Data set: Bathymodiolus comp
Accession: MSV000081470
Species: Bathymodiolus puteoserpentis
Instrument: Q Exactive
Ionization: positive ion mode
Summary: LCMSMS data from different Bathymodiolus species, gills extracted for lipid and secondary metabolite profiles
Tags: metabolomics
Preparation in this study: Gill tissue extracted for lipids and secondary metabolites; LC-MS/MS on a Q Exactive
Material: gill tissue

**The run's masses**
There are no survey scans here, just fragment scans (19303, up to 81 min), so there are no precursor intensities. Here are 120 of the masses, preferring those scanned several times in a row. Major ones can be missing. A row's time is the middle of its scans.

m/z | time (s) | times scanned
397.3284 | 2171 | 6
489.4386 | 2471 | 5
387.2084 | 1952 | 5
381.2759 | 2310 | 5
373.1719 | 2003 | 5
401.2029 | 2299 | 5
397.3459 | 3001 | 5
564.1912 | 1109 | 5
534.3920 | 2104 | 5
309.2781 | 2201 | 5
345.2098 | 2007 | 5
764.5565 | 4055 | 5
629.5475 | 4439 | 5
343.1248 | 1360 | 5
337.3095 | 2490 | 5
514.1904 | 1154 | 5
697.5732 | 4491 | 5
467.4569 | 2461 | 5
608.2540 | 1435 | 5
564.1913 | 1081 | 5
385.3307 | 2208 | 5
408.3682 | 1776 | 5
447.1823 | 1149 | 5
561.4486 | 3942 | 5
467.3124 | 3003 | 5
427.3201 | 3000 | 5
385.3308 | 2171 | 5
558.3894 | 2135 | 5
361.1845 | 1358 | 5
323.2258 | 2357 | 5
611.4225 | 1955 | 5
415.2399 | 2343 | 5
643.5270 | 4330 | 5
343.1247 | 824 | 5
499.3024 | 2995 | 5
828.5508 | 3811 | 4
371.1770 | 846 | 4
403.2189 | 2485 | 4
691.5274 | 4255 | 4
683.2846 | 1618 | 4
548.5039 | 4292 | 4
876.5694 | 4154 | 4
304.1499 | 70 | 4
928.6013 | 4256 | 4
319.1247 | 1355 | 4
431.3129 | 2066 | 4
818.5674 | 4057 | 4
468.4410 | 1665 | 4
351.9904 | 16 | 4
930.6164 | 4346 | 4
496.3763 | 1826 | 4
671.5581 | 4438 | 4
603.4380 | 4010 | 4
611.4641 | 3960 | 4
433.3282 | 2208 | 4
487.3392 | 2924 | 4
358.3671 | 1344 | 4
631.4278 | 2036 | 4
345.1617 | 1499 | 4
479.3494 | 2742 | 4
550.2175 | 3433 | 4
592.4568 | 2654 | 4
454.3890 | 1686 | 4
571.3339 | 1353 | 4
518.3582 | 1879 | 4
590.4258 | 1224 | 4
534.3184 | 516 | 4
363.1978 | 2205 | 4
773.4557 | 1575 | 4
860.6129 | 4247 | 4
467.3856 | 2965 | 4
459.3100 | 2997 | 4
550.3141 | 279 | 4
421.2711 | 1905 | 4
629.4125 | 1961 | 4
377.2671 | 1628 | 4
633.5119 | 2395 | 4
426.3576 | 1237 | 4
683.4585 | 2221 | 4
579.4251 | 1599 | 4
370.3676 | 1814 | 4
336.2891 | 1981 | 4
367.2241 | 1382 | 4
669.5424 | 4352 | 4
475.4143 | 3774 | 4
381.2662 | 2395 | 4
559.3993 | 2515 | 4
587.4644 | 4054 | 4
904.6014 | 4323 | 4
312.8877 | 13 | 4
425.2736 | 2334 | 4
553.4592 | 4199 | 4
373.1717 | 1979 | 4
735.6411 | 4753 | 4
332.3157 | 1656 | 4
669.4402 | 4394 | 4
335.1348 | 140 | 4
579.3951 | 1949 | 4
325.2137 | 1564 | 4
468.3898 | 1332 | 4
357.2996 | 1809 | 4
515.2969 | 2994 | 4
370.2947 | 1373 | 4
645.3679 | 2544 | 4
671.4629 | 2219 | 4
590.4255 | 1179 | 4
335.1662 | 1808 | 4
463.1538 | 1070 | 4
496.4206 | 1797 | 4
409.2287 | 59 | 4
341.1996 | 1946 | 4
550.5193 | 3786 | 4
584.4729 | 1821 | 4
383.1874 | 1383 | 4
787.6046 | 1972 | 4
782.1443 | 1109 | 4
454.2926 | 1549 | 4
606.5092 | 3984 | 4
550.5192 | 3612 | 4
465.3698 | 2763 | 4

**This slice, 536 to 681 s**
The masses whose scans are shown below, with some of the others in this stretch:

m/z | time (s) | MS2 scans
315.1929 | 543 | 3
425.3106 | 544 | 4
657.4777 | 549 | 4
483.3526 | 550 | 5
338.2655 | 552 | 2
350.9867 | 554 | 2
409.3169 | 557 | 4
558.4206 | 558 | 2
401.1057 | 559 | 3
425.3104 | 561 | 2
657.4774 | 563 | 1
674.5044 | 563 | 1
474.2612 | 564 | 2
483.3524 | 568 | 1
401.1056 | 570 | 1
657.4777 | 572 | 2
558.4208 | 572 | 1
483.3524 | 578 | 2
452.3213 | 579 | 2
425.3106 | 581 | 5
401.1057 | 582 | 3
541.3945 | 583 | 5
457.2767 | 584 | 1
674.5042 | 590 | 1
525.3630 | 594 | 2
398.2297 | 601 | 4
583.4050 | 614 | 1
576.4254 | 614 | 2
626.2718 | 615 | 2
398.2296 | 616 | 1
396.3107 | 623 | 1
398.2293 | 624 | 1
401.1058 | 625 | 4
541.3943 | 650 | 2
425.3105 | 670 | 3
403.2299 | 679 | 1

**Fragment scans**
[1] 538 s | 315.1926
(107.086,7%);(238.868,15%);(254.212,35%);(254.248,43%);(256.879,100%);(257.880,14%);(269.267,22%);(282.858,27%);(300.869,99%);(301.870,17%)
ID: Low-mass fragments fit 107.086 C8H11+. No formula scored well. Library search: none.

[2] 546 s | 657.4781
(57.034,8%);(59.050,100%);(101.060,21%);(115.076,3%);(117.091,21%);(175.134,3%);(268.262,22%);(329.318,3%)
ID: Assigned product ions: 117.091 C6H13O2+, 101.060 C5H9O2+, 59.050 C3H7O+. PPG (11), CC(O)COC(C)COC(C)COC(C)COC(C)COC(C)COC(C)COC(C)COC(C)COC(C)COC(C)CO; C33H68O12, [M+H]+. No standard was run. Class: Organooxygen compounds.
Candidates for C33H68O12 [M+H]+, with the chance of each: PPG (11), CC(O)COC(C)COC(C)COC(C)COC(C)COC(C)COC(C)COC(C)COC(C)COC(C)COC(C)CO: 0.92; not listed: 0.08

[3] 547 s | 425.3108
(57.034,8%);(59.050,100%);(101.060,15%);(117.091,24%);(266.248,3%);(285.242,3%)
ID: Assigned product ions: 117.091 C6H13O2+, 59.050 C3H7O+, 57.034 C3H5O+. [M+H]+ of PPG (7) (C21H44O8); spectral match. CC(O)COC(C)COC(C)COC(C)COC(C)COC(C)COC(C)CO No standard was run, so an isomer is possible. (Organic oxygen compounds / Organooxygen compounds)

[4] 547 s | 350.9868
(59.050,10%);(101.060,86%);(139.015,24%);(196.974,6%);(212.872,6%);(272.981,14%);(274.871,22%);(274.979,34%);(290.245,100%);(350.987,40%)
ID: Low-mass fragments fit 101.060 C5H9O2+, 59.050 C3H7O+. No formula scored well. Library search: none.

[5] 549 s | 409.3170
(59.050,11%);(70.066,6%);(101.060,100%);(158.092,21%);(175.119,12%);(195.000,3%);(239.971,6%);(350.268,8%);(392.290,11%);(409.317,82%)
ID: Assigned product ions: 175.119 C6H15N4O2+, 158.092 C6H12N3O2+, 101.060 C5H9O2+. Ion C22H41N4O3+, likely [M+H]+ of C22H40N4O3; structure open. Class: Carboxylic acids and derivatives.

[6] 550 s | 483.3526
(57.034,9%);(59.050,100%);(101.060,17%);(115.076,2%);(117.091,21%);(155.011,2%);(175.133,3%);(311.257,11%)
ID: Fragments: 117.091 C6H13O2+, 59.050 C3H7O+. PPG (8), C24H50O9, [M+H]+, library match (level 2). SMILES CC(COC(C)CO)OCC(C)OCC(C)OCC(C)OCC(C)OCC(C)OCC(C)O. Class: Organooxygen compounds.

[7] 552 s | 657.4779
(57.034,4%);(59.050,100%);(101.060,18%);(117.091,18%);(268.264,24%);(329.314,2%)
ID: Assigned ions: 117.091 C6H13O2+, 101.060 C5H9O2+, 59.050 C3H7O+. PPG (11), CC(O)COC(C)COC(C)COC(C)COC(C)COC(C)COC(C)COC(C)COC(C)COC(C)COC(C)CO; C33H68O12, [M+H]+. No standard was run. Class: Organooxygen compounds.
Candidates for C33H68O12 [M+H]+, with the chance of each: PPG (11), CC(O)COC(C)COC(C)COC(C)COC(C)COC(C)COC(C)COC(C)COC(C)COC(C)COC(C)CO: 0.92; not listed: 0.08

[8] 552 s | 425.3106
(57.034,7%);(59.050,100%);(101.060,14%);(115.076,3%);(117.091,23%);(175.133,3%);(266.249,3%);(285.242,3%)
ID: Assigned ions: 175.133 C9H19O3+, 117.091 C6H13O2+, 115.076 C6H11O2+, 59.050 C3H7O+, 57.034 C3H5O+. [M+H]+ of PPG (7) (C21H44O8); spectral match. CC(O)COC(C)COC(C)COC(C)COC(C)COC(C)COC(C)CO. (Organic oxygen compounds / Organooxygen compounds)

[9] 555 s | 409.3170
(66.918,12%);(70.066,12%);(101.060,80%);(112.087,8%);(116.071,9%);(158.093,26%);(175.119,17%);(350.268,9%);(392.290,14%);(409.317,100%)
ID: Ion C22H41N4O3+, likely [M+H]+ of C22H40N4O3; structure open. Class: Carboxylic acids and derivatives.

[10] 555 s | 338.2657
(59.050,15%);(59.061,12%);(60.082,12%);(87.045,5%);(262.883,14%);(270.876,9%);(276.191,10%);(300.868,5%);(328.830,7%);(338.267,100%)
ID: Low-mass fragments fit 87.045 C4H7O2+. No formula scored well. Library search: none.

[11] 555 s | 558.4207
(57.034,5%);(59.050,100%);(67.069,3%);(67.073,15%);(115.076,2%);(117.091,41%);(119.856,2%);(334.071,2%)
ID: Peaks explained: 117.091 C6H13O2+, 59.050 C3H7O+. PPG (9), CC(O)COC(C)COC(C)COC(C)COC(C)COC(C)COC(C)COC(C)COC(C)CO or a close isomer (C27H56O10, [M+NH4]+). Class: Organooxygen compounds.
Candidates for C27H56O10 [M+NH4]+, with the chance of each: PPG (9), CC(O)COC(C)COC(C)COC(C)COC(C)COC(C)COC(C)COC(C)COC(C)CO: 0.48; not listed: 0.52

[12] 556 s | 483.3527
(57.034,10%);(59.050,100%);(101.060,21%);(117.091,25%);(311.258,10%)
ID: Fragments: 117.091 C6H13O2+, 59.050 C3H7O+, 57.034 C3H5O+. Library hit: PPG (8); C24H50O9; [M+H]+; O(CC(C)O)C(C)COC(C)COC(C)COC(C)COC(C)COC(C)COC(C)CO. Isomers are not excluded. Belongs to Organooxygen compounds.

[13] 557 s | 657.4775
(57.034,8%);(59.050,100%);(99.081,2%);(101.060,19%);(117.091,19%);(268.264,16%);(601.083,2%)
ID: Assigned ions: 117.091 C6H13O2+, 101.060 C5H9O2+, 59.050 C3H7O+, 57.034 C3H5O+. PPG (11), CC(O)COC(C)COC(C)COC(C)COC(C)COC(C)COC(C)COC(C)COC(C)COC(C)COC(C)CO; C33H68O12, [M+H]+. No standard was run. Class: Organooxygen compounds.
Candidates for C33H68O12 [M+H]+, with the chance of each: PPG (11), CC(O)COC(C)COC(C)COC(C)COC(C)COC(C)COC(C)COC(C)COC(C)COC(C)COC(C)CO: 0.92; not listed: 0.08

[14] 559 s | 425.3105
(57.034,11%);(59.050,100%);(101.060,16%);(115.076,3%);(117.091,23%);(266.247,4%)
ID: Fragment formulas: 117.091 C6H13O2+, 115.076 C6H11O2+, 59.050 C3H7O+, 57.034 C3H5O+. [M+H]+, C21H44O8, O(CC(C)OCC(C)OCC(C)OCC(C)OCC(C)OCC(C)O)C(C)CO, PPG (7) [level 2]. Class: Organic oxygen compounds > Organooxygen compounds.

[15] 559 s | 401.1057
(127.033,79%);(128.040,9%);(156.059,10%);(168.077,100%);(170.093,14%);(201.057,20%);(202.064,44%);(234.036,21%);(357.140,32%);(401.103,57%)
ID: Peaks explained: 234.036 C7H12N3O2S2+, 202.064 C7H12N3O2S+, 168.077 C7H10N3O2+, 127.033 C5H7N2S+. Ion C14H21N6O4S2+, likely [M+H]+ of C14H20N6O4S2; structure open. Class: Carboxylic acids and derivatives.
Candidates for C14H20N6O4S2 [M+H]+, with the chance of each: ovothiol A disulfide, Cn1cnc(SSc2ncn(C)c2CC(N)C(=O)O)c1CC(N)C(=O)O: 0.44; Cn1cnc(CC(N)C(=O)O)c1SSc1c(CC(N)C(=O)O)ncn1C: 0.14; not listed: 0.42

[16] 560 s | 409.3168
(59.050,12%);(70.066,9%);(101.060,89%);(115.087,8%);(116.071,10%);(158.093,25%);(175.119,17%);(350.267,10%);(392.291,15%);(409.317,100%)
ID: Assigned product ions: 392.291 C22H38N3O3+, 175.119 C6H15N4O2+, 158.093 C6H12N3O2+, 101.060 C5H9O2+. Ion C22H41N4O3+, likely [M+H]+ of C22H40N4O3; structure open. Class: Carboxylic acids and derivatives.

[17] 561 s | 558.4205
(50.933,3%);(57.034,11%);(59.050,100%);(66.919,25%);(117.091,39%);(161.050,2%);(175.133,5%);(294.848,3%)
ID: Fragments: 175.133 C9H19O3+, 117.091 C6H13O2+, 59.050 C3H7O+, 57.034 C3H5O+. PPG (9), CC(O)COC(C)COC(C)COC(C)COC(C)COC(C)COC(C)COC(C)COC(C)CO or a close isomer (C27H56O10, [M+NH4]+). Class: Organooxygen compounds.
Candidates for C27H56O10 [M+NH4]+, with the chance of each: PPG (9), CC(O)COC(C)COC(C)COC(C)COC(C)COC(C)COC(C)COC(C)COC(C)CO: 0.48; not listed: 0.52

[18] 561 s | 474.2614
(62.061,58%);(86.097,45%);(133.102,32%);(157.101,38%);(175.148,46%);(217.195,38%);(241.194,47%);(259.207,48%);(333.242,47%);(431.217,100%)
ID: Assigned product ions: 333.242 C21H33O3+, 259.207 C18H27O+, 175.148 C13H19+, 62.061 C2H8NO+. Fragments are those of a lysophosphatidylethanolamine. Mass fits LPE 18:4, C23H40NO7P, as [M+H]+. Double-bond position and branching are not determined.

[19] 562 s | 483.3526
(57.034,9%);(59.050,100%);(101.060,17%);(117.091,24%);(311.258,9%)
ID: Fragment formulas: 117.091 C6H13O2+, 59.050 C3H7O+, 57.034 C3H5O+. Level 2: PPG (8) | C24H50O9 | [M+H]+ | CC(O)COC(C)COC(C)COC(C)COC(C)COC(C)COC(C)COC(C)CO. Belongs to Organic oxygen compounds > Organooxygen compounds.

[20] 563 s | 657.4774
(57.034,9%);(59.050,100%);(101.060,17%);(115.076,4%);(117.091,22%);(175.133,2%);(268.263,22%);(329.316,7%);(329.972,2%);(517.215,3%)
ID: Peaks explained: 117.091 C6H13O2+, 101.060 C5H9O2+, 59.050 C3H7O+. PPG (11), CC(O)COC(C)COC(C)COC(C)COC(C)COC(C)COC(C)COC(C)COC(C)COC(C)COC(C)CO; C33H68O12, [M+H]+. No standard was run. Class: Organooxygen compounds.
Candidates for C33H68O12 [M+H]+, with the chance of each: PPG (11), CC(O)COC(C)COC(C)COC(C)COC(C)COC(C)COC(C)COC(C)COC(C)COC(C)COC(C)CO: 0.91; not listed: 0.09

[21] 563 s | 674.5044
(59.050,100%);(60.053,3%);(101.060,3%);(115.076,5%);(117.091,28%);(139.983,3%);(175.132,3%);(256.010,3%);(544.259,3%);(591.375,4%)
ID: Assigned ions: 117.091 C6H13O2+, 115.076 C6H11O2+, 59.050 C3H7O+. PPG (11), CC(O)COC(C)COC(C)COC(C)COC(C)COC(C)COC(C)COC(C)COC(C)COC(C)COC(C)CO; C33H68O12, [M+NH4]+. No standard was run. Class: Organooxygen compounds.
Candidates for C33H68O12 [M+NH4]+, with the chance of each: PPG (11), CC(O)COC(C)COC(C)COC(C)COC(C)COC(C)COC(C)COC(C)COC(C)COC(C)COC(C)CO: 0.92; not listed: 0.08

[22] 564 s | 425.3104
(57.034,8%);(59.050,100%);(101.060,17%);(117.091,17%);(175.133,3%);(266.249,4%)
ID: Fragment formulas: 117.091 C6H13O2+, 59.050 C3H7O+. Neutral formula C21H44O8 ([M+H]+); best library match PPG (7), SMILES CC(O)COC(C)COC(C)COC(C)COC(C)COC(C)COC(C)CO. Class: Organooxygen compounds.

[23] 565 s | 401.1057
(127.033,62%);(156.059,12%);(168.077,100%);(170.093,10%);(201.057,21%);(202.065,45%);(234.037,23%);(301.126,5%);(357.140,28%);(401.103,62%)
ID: Peaks explained: 168.077 C7H10N3O2+, 127.033 C5H7N2S+. Ion C14H21N6O4S2+, likely [M+H]+ of C14H20N6O4S2; structure open. Class: Carboxylic acids and derivatives.
Candidates for C14H20N6O4S2 [M+H]+, with the chance of each: ovothiol A disulfide, Cn1cnc(SSc2ncn(C)c2CC(N)C(=O)O)c1CC(N)C(=O)O: 0.44; Cn1cnc(CC(N)C(=O)O)c1SSc1c(CC(N)C(=O)O)ncn1C: 0.14; not listed: 0.42

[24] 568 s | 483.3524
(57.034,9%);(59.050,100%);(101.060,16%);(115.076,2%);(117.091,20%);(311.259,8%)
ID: Fragment formulas: 117.091 C6H13O2+, 115.076 C6H11O2+, 59.050 C3H7O+, 57.034 C3H5O+. Level 2: PPG (8) | C24H50O9 | [M+H]+ | CC(O)COC(C)COC(C)COC(C)COC(C)COC(C)COC(C)COC(C)CO. Class: Organic oxygen compounds / Organooxygen compounds.

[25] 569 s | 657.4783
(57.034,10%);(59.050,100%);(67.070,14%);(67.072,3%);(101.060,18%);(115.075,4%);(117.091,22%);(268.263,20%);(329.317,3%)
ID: Assigned ions: 117.091 C6H13O2+, 101.060 C5H9O2+, 59.050 C3H7O+, 57.034 C3H5O+. PPG (11), CC(O)COC(C)COC(C)COC(C)COC(C)COC(C)COC(C)COC(C)COC(C)COC(C)COC(C)CO; C33H68O12, [M+H]+. No standard was run. Class: Organooxygen compounds.
Candidates for C33H68O12 [M+H]+, with the chance of each: PPG (11), CC(O)COC(C)COC(C)COC(C)COC(C)COC(C)COC(C)COC(C)COC(C)COC(C)COC(C)CO: 0.92; not listed: 0.08

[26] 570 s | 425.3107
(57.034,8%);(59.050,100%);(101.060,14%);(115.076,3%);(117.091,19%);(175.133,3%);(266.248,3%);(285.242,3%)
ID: [M+H]+ of PPG (7) (C21H44O8); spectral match. CC(O)COC(C)COC(C)COC(C)COC(C)COC(C)COC(C)CO. Class: Organic oxygen compounds > Organooxygen compounds.

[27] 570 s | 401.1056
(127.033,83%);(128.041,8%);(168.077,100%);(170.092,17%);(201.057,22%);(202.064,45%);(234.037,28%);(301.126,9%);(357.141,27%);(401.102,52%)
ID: Assigned product ions: 234.037 C7H12N3O2S2+, 202.064 C7H12N3O2S+, 168.077 C7H10N3O2+, 127.033 C5H7N2S+. Ion C14H21N6O4S2+, likely [M+H]+ of C14H20N6O4S2; structure open. Class: Carboxylic acids and derivatives.
Candidates for C14H20N6O4S2 [M+H]+, with the chance of each: ovothiol A disulfide, Cn1cnc(SSc2ncn(C)c2CC(N)C(=O)O)c1CC(N)C(=O)O: 0.44; Cn1cnc(CC(N)C(=O)O)c1SSc1c(CC(N)C(=O)O)ncn1C: 0.14; not listed: 0.42

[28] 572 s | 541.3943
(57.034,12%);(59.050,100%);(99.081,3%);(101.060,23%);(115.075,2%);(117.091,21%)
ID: Assigned product ions: 117.091 C6H13O2+, 59.050 C3H7O+. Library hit: PPG (9); C27H56O10; [M+H]+; CC(O)COC(C)COC(C)COC(C)COC(C)COC(C)COC(C)COC(C)COC(C)CO. Belongs to Organooxygen compounds.

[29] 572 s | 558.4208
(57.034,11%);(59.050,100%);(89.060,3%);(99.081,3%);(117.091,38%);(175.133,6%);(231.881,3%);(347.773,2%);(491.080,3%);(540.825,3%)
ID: Fragment formulas: 175.133 C9H19O3+, 117.091 C6H13O2+, 59.050 C3H7O+, 57.034 C3H5O+. PPG (9), CC(O)COC(C)COC(C)COC(C)COC(C)COC(C)COC(C)COC(C)COC(C)CO or a close isomer (C27H56O10, [M+NH4]+). Class: Organooxygen compounds.
Candidates for C27H56O10 [M+NH4]+, with the chance of each: PPG (9), CC(O)COC(C)COC(C)COC(C)COC(C)COC(C)COC(C)COC(C)COC(C)CO: 0.48; not listed: 0.52

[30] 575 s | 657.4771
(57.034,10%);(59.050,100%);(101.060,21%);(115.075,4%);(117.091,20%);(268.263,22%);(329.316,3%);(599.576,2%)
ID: Assigned product ions: 101.060 C5H9O2+, 59.050 C3H7O+. PPG (11), CC(O)COC(C)COC(C)COC(C)COC(C)COC(C)COC(C)COC(C)COC(C)COC(C)COC(C)CO; C33H68O12, [M+H]+. No standard was run. Class: Organooxygen compounds.
Candidates for C33H68O12 [M+H]+, with the chance of each: PPG (11), CC(O)COC(C)COC(C)COC(C)COC(C)COC(C)COC(C)COC(C)COC(C)COC(C)COC(C)CO: 0.92; not listed: 0.08

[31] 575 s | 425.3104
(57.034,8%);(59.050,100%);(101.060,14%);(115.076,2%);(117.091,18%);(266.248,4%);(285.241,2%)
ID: Assigned product ions: 117.091 C6H13O2+, 115.076 C6H11O2+, 59.050 C3H7O+, 57.034 C3H5O+. Putatively PPG (7) (C21H44O8, [M+H]+): CC(O)COC(C)COC(C)COC(C)COC(C)COC(C)COC(C)CO Stereochemistry is not determined. (Organooxygen compounds)

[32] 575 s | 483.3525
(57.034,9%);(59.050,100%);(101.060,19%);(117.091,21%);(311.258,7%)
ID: C24H50O9, seen as [M+H]+. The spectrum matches PPG (8), CC(O)COC(C)COC(C)COC(C)COC(C)COC(C)COC(C)COC(C)CO (MSI level 2). Belongs to Organic oxygen compounds > Organooxygen compounds.

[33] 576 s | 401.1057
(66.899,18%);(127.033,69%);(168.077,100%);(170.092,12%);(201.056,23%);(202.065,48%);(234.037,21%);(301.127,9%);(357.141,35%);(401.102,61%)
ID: Peaks explained: 202.065 C7H12N3O2S+, 168.077 C7H10N3O2+, 127.033 C5H7N2S+. Ion C14H21N6O4S2+, likely [M+H]+ of C14H20N6O4S2; structure open. Class: Carboxylic acids and derivatives.
Candidates for C14H20N6O4S2 [M+H]+, with the chance of each: ovothiol A disulfide, Cn1cnc(SSc2ncn(C)c2CC(N)C(=O)O)c1CC(N)C(=O)O: 0.44; Cn1cnc(CC(N)C(=O)O)c1SSc1c(CC(N)C(=O)O)ncn1C: 0.14; not listed: 0.42

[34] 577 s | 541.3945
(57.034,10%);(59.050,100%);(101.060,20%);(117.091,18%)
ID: Fragment formulas: 117.091 C6H13O2+, 59.050 C3H7O+, 57.034 C3H5O+. Neutral formula C27H56O10 ([M+H]+); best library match PPG (9), SMILES CC(O)COC(C)COC(C)COC(C)COC(C)COC(C)COC(C)COC(C)COC(C)CO. A positional isomer or stereoisomer could give the same spectrum. Compound class: Organooxygen compounds.

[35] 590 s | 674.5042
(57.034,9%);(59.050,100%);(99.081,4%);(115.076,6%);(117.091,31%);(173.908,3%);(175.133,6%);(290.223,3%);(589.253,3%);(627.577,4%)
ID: Fragment formulas: 175.133 C9H19O3+, 117.091 C6H13O2+, 59.050 C3H7O+, 57.034 C3H5O+. PPG (11), CC(O)COC(C)COC(C)COC(C)COC(C)COC(C)COC(C)COC(C)COC(C)COC(C)COC(C)CO; C33H68O12, [M+NH4]+. No standard was run. Class: Organooxygen compounds.
Candidates for C33H68O12 [M+NH4]+, with the chance of each: PPG (11), CC(O)COC(C)COC(C)COC(C)COC(C)COC(C)COC(C)COC(C)COC(C)COC(C)COC(C)CO: 0.93; not listed: 0.07

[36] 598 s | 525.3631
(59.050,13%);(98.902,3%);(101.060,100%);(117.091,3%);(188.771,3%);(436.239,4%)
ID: Assigned product ions: 101.060 C5H9O2+, 59.050 C3H7O+. Ion C26H53O10+, likely [M+H]+ of C26H52O10; structure open.
Candidates for C26H52O10 [M+H]+, with the chance of each: CC(=O)OCC(C)OCC(C)OCC(C)OCC(C)OCC(C)OCC(C)OCC(C)OCC(C)O (in silico): 0.07; CC(=O)OC(C)COC(C)COC(C)COC(C)COC(C)COC(C)COC(C)COC(C)CO (in silico): 0.05; CC(=O)OCCCOCCCOCCCOCCCOCCCOCCCOCCCOCCCO: 0.04; not listed: 0.84

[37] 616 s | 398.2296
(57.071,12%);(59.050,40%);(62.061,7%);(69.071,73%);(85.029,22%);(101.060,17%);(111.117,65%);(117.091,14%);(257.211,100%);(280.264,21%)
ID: Peaks explained: 111.117 C8H15+, 69.071 C5H9+. Fragments are those of a lysophosphatidylethanolamine. Mass fits LPE 12:0, C17H36NO7P, as [M+H]+.

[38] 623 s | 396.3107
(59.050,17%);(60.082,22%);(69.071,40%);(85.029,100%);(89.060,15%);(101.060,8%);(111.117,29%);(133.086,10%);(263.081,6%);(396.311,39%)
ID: Fragment formulas: 111.117 C8H15+, 101.060 C5H9O2+, 85.029 C4H5O2+, 69.071 C5H9+, 60.082 C3H10N+, 59.050 C3H7O+. Ion formula C23H42NO4+; adduct and structure open. Class: Fatty Acyls.

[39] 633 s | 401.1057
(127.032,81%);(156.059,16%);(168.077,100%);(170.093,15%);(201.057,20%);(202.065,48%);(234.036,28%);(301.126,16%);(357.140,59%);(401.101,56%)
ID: Peaks explained: 234.036 C7H12N3O2S2+, 202.065 C7H12N3O2S+, 168.077 C7H10N3O2+, 127.032 C5H7N2S+. Ion formula probably C14H21N6O4S2+.
Candidates for C14H20N6O4S2 [M+H]+, with the chance of each: ovothiol A disulfide, Cn1cnc(SSc2ncn(C)c2CC(N)C(=O)O)c1CC(N)C(=O)O: 0.45; not listed: 0.55

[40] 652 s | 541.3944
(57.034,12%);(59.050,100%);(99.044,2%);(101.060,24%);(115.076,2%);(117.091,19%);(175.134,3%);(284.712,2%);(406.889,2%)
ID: Assigned ions: 117.091 C6H13O2+, 101.060 C5H9O2+, 59.050 C3H7O+, 57.034 C3H5O+. Likely PPG (9), CC(O)COC(C)COC(C)COC(C)COC(C)COC(C)COC(C)COC(C)COC(C)CO (C27H56O10, [M+H]+). Class: Organooxygen compounds.
Candidates for C27H56O10 [M+H]+, with the chance of each: PPG (9), CC(O)COC(C)COC(C)COC(C)COC(C)COC(C)COC(C)COC(C)COC(C)CO: 0.71; not listed: 0.29

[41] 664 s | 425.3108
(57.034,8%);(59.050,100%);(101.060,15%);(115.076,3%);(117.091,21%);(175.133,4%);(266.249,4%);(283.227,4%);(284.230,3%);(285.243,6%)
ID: Fragments: 117.091 C6H13O2+, 101.060 C5H9O2+, 59.050 C3H7O+, 57.034 C3H5O+. Likely PPG (7), CC(O)COC(C)COC(C)COC(C)COC(C)COC(C)COC(C)CO (C21H44O8, [M+H]+). Class: Organooxygen compounds.
Candidates for C21H44O8 [M+H]+, with the chance of each: PPG (7), CC(O)COC(C)COC(C)COC(C)COC(C)COC(C)COC(C)CO: 0.72; not listed: 0.28

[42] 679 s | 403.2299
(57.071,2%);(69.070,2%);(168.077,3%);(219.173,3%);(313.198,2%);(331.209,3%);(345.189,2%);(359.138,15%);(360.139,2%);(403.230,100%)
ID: Assigned ions: 345.189 C15H30NaO7+, 219.173 C13H24NaO+. Ion formula probably C18H36NaO8+.

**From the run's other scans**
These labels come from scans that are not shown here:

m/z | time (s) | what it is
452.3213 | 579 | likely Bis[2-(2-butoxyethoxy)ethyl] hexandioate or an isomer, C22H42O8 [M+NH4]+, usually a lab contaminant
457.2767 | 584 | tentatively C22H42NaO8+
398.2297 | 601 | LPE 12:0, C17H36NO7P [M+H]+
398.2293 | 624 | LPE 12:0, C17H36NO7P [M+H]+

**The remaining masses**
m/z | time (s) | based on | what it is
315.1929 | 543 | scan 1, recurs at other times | unknown (perhaps background, or a peak's tail)
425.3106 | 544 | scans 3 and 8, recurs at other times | putatively PPG (7), C21H44O8 [M+H]+, usually a lab contaminant (perhaps background, or a peak's tail)
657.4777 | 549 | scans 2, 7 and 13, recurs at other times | PPG (11), C33H68O12 [M+H]+, usually a lab contaminant (perhaps background, or a peak's tail)
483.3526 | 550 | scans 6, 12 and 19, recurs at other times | putatively PPG (8), C24H50O9 [M+H]+, usually a lab contaminant (perhaps background, or a peak's tail)
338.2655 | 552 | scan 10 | unknown
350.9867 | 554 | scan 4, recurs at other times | unknown (perhaps background, or a peak's tail)
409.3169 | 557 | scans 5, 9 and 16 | probably C22H40N4O3 [M+H]+
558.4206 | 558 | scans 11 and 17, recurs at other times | PPG (9) or an isomer, C27H56O10 [M+NH4]+, usually a lab contaminant (perhaps background, or a peak's tail)
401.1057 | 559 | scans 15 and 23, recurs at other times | probably C14H20N6O4S2 [M+H]+ (perhaps background, or a peak's tail)
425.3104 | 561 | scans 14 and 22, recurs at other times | putatively PPG (7), C21H44O8 [M+H]+, usually a lab contaminant (perhaps background, or a peak's tail)
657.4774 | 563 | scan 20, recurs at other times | PPG (11), C33H68O12 [M+H]+, usually a lab contaminant (perhaps background, or a peak's tail)
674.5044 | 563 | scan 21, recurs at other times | PPG (11), C33H68O12 [M+NH4]+, usually a lab contaminant (perhaps background, or a peak's tail)
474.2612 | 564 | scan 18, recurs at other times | LPE 18:4, C23H40NO7P [M+H]+ (perhaps background, or a peak's tail)
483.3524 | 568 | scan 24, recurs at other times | putatively PPG (8), C24H50O9 [M+H]+, usually a lab contaminant (perhaps background, or a peak's tail)
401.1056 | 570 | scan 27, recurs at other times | probably C14H20N6O4S2 [M+H]+ (perhaps background, or a peak's tail)
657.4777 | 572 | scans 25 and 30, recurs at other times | PPG (11), C33H68O12 [M+H]+, usually a lab contaminant (perhaps background, or a peak's tail)
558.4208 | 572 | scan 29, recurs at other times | PPG (9) or an isomer, C27H56O10 [M+NH4]+, usually a lab contaminant (perhaps background, or a peak's tail)
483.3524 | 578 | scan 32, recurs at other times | putatively PPG (8), C24H50O9 [M+H]+, usually a lab contaminant (perhaps background, or a peak's tail)
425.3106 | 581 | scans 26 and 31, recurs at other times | putatively PPG (7), C21H44O8 [M+H]+, usually a lab contaminant (perhaps background, or a peak's tail)
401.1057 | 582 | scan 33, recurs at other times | probably C14H20N6O4S2 [M+H]+ (perhaps background, or a peak's tail)
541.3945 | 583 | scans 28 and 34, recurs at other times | putatively PPG (9), C27H56O10 [M+H]+, usually a lab contaminant (perhaps background, or a peak's tail)
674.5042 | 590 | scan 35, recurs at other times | PPG (11), C33H68O12 [M+NH4]+, usually a lab contaminant (perhaps background, or a peak's tail)
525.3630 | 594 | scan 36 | probably C26H52O10 [M+H]+
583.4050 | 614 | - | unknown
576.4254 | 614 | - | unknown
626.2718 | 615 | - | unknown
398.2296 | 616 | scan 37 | LPE 12:0, C17H36NO7P [M+H]+
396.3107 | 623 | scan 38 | C23H42NO4+
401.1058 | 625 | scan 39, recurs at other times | tentatively C14H21N6O4S2+ (perhaps background, or a peak's tail)
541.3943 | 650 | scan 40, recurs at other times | likely PPG (9), C27H56O10 [M+H]+, usually a lab contaminant (perhaps background, or a peak's tail)
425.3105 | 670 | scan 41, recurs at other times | likely PPG (7), C21H44O8 [M+H]+, usually a lab contaminant (perhaps background, or a peak's tail)
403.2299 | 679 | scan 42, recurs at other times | tentatively C18H36NaO8+ (perhaps background, or a peak's tail)